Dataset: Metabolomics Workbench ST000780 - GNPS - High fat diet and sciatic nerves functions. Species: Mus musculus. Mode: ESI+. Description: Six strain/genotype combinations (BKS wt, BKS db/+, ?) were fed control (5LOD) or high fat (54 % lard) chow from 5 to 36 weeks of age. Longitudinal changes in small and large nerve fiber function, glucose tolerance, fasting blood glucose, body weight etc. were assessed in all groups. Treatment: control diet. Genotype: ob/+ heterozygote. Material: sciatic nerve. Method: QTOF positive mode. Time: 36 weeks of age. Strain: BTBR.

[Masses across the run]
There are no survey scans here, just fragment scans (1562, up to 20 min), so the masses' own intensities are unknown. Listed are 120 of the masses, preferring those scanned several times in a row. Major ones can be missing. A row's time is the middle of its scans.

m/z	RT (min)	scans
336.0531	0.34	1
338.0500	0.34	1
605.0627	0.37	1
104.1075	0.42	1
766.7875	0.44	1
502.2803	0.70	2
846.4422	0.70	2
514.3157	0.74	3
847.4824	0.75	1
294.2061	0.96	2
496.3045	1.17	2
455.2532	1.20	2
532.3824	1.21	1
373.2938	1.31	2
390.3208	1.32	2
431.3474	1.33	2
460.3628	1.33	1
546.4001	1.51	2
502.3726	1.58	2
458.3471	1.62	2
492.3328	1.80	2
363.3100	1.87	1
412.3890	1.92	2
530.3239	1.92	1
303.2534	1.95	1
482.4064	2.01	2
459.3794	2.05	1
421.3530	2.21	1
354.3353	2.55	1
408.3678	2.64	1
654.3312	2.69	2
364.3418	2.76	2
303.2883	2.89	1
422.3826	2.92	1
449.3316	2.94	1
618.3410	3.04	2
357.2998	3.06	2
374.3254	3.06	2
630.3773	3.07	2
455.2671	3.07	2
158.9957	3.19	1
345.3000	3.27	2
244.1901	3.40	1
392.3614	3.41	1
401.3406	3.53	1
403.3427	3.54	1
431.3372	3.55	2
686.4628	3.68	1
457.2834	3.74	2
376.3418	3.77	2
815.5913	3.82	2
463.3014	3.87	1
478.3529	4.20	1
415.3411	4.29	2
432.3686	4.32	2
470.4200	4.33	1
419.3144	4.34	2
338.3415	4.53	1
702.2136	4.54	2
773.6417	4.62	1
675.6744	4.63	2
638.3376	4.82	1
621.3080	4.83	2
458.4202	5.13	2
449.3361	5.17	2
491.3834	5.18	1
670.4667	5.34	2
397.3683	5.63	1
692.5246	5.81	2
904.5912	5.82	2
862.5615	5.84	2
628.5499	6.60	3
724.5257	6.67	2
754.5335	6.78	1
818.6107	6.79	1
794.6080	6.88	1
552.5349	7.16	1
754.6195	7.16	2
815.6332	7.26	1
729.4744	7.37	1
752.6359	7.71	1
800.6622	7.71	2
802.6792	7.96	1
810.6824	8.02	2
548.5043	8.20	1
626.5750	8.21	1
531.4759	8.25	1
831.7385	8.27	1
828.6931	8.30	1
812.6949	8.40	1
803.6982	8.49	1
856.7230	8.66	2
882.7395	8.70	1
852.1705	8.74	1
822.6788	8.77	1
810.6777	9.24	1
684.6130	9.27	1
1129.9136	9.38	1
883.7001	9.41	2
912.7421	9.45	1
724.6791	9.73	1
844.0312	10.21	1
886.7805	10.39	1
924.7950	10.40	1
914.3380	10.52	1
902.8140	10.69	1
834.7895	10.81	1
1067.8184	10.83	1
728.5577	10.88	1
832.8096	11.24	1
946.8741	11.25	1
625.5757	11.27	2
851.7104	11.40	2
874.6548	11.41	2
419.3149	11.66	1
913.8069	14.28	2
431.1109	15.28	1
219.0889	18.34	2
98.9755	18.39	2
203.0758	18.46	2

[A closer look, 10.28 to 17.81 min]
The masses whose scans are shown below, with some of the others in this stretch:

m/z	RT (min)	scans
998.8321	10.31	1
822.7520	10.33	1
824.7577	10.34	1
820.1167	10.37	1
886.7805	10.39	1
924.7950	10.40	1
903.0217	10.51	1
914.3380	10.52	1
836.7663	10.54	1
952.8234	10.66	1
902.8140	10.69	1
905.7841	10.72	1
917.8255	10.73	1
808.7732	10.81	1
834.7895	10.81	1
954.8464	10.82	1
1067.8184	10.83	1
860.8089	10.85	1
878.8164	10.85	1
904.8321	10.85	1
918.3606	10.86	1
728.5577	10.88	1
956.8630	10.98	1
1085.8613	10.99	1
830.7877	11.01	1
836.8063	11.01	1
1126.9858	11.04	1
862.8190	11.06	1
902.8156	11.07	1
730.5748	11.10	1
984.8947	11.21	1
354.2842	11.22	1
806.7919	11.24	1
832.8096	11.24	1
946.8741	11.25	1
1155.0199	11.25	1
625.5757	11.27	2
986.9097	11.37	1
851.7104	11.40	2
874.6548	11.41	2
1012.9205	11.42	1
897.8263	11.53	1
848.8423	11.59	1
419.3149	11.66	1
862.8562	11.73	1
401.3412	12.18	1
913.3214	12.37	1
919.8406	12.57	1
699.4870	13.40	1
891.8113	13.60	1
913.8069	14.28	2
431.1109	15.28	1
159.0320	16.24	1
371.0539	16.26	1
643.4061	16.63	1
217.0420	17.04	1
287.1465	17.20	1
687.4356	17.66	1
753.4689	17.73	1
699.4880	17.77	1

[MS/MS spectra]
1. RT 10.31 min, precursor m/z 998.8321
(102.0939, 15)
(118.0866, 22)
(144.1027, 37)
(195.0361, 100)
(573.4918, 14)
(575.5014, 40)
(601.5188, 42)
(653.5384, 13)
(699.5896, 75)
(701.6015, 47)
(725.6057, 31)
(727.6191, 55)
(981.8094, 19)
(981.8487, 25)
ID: Neutral losses: NH3 to 981.8094. By mass alone: 144.1027 C7H14NO2+, 118.0866 C5H12NO2+. No confident formula. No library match.

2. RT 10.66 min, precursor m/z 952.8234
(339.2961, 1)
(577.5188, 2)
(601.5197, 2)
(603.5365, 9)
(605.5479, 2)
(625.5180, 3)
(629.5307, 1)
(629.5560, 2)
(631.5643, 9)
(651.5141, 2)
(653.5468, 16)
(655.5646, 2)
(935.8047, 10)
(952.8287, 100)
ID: Ion C61H110NO6+, likely [M+NH4]+ of C61H106O6; structure open. Likely class: Glycerolipids.
Fragment ions: 952.8287 C61H110NO6+ (precursor) | 935.8047 C61H107O6+ loss of NH3 | 655.5646 C43H75O4+ | 653.5468 C43H73O4+ | 631.5643 C41H75O4+ | 625.5180 C41H69O4+ | 605.5479 C39H73O4+ | 603.5365 C39H71O4+ | 601.5197 C39H69O4+ | 577.5188 C37H69O4+

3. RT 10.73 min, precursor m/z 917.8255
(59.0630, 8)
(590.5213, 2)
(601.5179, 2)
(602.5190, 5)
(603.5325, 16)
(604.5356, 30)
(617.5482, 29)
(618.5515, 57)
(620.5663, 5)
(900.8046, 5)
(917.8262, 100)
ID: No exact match. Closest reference: TG 53:3 ([M+NH4]+ 888.8015), shifted by +29.0265 (+CH3N). Formula C57H105NO6, [M+NH4]+. Treat the relationship as a lead only.

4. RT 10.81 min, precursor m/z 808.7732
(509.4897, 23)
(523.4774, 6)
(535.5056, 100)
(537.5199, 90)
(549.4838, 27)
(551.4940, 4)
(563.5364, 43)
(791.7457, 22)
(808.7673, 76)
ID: TG O-48:1, C51H98O5, [M+NH4]+ (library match). Only the total of carbons and double bonds is known. (ether triacylglycerol).
Fragment ions: 808.7673 C51H102NO5+ (precursor) | 563.5364 C37H71O3+ | 535.5056 C35H67O3+ | 509.4897 C33H65O3+

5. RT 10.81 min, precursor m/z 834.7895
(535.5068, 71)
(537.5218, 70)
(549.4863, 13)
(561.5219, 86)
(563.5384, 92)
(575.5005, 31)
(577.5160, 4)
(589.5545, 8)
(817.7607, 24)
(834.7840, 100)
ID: Tentative: TG O-50:2 (C53H100O5, [M+NH4]+). (ether triacylglycerol).
Fragment ions: 834.7840 C53H104NO5+ (precursor) | 817.7607 C53H101O5+ loss of NH3 | 589.5545 C39H73O3+ | 563.5384 C37H71O3+ | 561.5219 C37H69O3+ | 549.4863 C35H65O4+ | 537.5218 C35H69O3+ | 535.5068 C35H67O3+

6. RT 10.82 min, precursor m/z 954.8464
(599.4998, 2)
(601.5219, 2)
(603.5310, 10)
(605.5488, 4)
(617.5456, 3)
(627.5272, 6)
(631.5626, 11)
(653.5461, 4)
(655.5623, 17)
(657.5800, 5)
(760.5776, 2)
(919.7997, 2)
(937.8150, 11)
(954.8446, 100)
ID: The ion is C61H112NO6+. Likely class: Glycerolipids.
Fragment ions: 954.8446 C61H112NO6+ (precursor) | 657.5800 C43H77O4+ | 655.5623 C43H75O4+ | 631.5626 C41H75O4+ | 605.5488 C39H73O4+ | 603.5310 C39H71O4+ | 601.5219 C39H69O4+ | 599.4998 C39H67O4+

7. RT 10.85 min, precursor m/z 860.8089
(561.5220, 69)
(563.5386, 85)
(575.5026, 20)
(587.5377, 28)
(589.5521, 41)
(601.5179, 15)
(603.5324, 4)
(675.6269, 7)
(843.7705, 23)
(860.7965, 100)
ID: The ion is C55H106NO5+. Likely class: Glycerolipids.
Fragment ions: 675.6269 C44H83O4+ | 603.5324 C39H71O4+ | 589.5521 C39H73O3+ | 587.5377 C39H71O3+ | 575.5026 C37H67O4+ | 563.5386 C37H71O3+ | 561.5220 C37H69O3+

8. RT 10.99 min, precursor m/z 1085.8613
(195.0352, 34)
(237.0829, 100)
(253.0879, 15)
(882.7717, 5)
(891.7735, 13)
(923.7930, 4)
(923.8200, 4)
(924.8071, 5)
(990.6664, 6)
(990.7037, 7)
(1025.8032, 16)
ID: Tentative composition C65H118N2O8P+.
Fragment ions: 1025.8032 C62H110N2O7P+ loss of C3H8O

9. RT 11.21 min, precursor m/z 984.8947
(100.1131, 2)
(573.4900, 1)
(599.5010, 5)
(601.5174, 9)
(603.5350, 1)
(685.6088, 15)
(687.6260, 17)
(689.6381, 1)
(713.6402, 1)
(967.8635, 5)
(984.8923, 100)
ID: The ion is C63H118NO6+. Likely class: Glycerolipids.
Fragment ions: 984.8923 C63H118NO6+ (precursor) | 967.8635 C63H115O6+ loss of NH3 | 713.6402 C47H85O4+ | 687.6260 C45H83O4+ | 685.6088 C45H81O4+ | 603.5350 C39H71O4+ | 601.5174 C39H69O4+ | 599.5010 C39H67O4+ | 573.4900 C37H65O4+

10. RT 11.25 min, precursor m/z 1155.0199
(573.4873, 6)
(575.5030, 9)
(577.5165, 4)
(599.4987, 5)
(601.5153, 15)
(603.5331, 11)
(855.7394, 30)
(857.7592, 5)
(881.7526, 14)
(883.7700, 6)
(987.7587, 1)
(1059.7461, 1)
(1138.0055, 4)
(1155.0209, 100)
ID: The ion is C73H136NO8+. Likely class: Glycerolipids.
Fragment ions: 1155.0209 C73H136NO8+ (precursor) | 1138.0055 C73H133O8+ loss of NH3 | 883.7700 C57H103O6+ | 881.7526 C56H99NO6+• | 857.7592 C55H101O6+ | 855.7394 C55H99O6+

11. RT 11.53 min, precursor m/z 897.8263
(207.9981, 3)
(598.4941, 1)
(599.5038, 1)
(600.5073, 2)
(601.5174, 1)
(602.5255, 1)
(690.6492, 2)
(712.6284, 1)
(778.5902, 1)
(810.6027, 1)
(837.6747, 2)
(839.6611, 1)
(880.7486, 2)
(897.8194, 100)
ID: Tentative composition C57H110NaO5+. Another ion of the same compound would help confirm this.

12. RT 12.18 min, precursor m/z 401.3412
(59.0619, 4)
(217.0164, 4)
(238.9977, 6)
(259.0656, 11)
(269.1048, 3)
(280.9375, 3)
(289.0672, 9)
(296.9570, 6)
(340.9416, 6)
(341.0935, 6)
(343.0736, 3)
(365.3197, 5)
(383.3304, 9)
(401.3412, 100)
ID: Tentative composition C27H45O2+.

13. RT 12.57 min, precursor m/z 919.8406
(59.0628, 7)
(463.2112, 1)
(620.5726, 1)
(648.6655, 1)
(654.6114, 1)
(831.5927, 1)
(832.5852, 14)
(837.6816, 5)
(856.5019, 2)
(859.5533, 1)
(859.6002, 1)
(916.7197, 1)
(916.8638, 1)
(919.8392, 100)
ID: Tentative composition C57H111N2O6+. Another ion of the same compound would help confirm this.

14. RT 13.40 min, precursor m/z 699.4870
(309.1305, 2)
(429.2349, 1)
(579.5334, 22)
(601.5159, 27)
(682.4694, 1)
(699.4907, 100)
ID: Ion C37H73NaO8P+, likely [M+Na]+ of C37H73O8P; structure open. Likely class: Glycerophospholipids.
Fragment ions: 699.4907 C37H73NaO8P+ (precursor) | 601.5159 C37H70NaO4+ loss of H3PO4 | 579.5334 C35H72NaO4+ | 429.2349 C20H39NaO6P+

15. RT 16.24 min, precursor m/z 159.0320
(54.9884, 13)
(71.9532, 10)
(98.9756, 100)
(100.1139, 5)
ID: Likely inorganic or metal-containing ion.

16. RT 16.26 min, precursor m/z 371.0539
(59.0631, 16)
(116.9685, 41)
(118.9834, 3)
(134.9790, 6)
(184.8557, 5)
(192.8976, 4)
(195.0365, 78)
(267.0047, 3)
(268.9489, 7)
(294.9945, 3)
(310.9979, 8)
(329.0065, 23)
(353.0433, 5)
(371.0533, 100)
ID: Likely metal adduct ion.

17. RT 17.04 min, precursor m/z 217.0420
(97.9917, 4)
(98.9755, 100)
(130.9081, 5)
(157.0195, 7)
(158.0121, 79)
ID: Likely iron adduct ion: FeC10H13N2+.

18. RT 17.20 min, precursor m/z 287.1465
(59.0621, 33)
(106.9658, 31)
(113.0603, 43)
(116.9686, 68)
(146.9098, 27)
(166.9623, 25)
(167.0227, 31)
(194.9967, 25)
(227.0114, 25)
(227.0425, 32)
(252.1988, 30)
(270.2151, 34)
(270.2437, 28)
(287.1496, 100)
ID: No confident formula. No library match.

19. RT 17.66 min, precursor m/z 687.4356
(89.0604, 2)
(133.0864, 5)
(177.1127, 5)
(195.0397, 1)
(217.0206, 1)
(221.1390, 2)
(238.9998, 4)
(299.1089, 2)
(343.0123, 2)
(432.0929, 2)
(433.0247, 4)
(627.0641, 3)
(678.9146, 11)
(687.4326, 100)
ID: By mass alone: 133.0864 C6H13O3+, 89.0604 C4H9O2+. No confident formula. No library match.

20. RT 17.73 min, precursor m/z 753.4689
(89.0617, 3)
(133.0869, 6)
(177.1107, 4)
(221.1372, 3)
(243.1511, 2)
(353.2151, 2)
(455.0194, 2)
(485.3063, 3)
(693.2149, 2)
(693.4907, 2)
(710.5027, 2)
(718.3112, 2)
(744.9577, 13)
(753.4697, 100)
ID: By mass alone: 133.0869 C6H13O3+. No confident formula. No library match.

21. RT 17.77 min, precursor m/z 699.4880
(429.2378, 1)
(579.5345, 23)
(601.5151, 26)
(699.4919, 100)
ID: Ion C37H73NaO8P+, likely [M+Na]+ of C37H73O8P; structure open. Likely class: Glycerophospholipids.
Fragment ions: 699.4919 C37H73NaO8P+ (precursor) | 601.5151 C37H70NaO4+ loss of H3PO4 | 579.5345 C35H72NaO4+ | 429.2378 C20H39NaO6P+

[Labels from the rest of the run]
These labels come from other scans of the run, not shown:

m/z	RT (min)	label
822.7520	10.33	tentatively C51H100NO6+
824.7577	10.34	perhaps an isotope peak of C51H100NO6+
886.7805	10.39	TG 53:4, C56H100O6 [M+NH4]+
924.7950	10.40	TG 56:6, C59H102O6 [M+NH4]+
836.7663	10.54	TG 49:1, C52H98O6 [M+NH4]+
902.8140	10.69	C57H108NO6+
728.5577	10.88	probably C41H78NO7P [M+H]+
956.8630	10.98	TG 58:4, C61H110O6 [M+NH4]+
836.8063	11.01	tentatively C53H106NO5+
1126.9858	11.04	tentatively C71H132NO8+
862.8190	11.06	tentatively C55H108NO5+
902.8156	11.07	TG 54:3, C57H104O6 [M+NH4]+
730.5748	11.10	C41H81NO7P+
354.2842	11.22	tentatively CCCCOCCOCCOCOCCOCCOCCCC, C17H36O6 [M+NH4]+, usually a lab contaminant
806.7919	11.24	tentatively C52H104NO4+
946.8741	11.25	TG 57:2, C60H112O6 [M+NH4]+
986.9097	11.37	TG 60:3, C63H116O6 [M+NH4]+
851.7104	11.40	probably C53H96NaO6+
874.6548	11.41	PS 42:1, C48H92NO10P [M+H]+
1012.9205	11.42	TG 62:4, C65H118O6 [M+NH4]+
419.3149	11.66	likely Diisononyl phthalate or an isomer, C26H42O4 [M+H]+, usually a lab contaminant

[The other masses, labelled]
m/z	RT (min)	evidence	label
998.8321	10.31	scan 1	unassigned
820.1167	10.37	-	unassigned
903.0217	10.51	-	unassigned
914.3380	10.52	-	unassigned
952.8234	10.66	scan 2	probably C61H106O6 [M+NH4]+
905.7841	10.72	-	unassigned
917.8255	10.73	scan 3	probably C57H105NO6 [M+NH4]+
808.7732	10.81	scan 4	putatively TG O-48:1, C51H98O5 [M+NH4]+
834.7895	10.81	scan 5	tentatively TG O-50:2 or an isomer, C53H100O5 [M+NH4]+
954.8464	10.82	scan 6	C61H112NO6+
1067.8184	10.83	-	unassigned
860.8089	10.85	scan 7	C55H106NO5+
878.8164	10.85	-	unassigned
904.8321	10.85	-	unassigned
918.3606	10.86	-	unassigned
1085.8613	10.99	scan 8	tentatively C65H118N2O8P+
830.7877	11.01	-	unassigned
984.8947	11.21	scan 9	C63H118NO6+
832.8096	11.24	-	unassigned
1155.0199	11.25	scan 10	C73H136NO8+
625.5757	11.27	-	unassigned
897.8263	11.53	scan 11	tentatively C57H110NaO5+
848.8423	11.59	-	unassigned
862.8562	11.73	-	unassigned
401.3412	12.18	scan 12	tentatively C27H45O2+
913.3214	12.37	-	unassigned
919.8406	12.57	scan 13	tentatively C57H111N2O6+
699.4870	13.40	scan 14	probably C37H73O8P [M+Na]+
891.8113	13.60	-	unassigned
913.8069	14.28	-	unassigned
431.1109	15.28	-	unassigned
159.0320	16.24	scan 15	probably an inorganic or metal-containing ion
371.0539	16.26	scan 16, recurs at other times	probably a metal adduct ion (perhaps background, or a peak's tail)
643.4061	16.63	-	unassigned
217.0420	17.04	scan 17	probably an iron adduct ion
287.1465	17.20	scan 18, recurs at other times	unassigned (perhaps background, or a peak's tail)
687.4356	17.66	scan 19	unassigned
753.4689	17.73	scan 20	unassigned
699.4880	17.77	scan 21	probably C37H73O8P [M+Na]+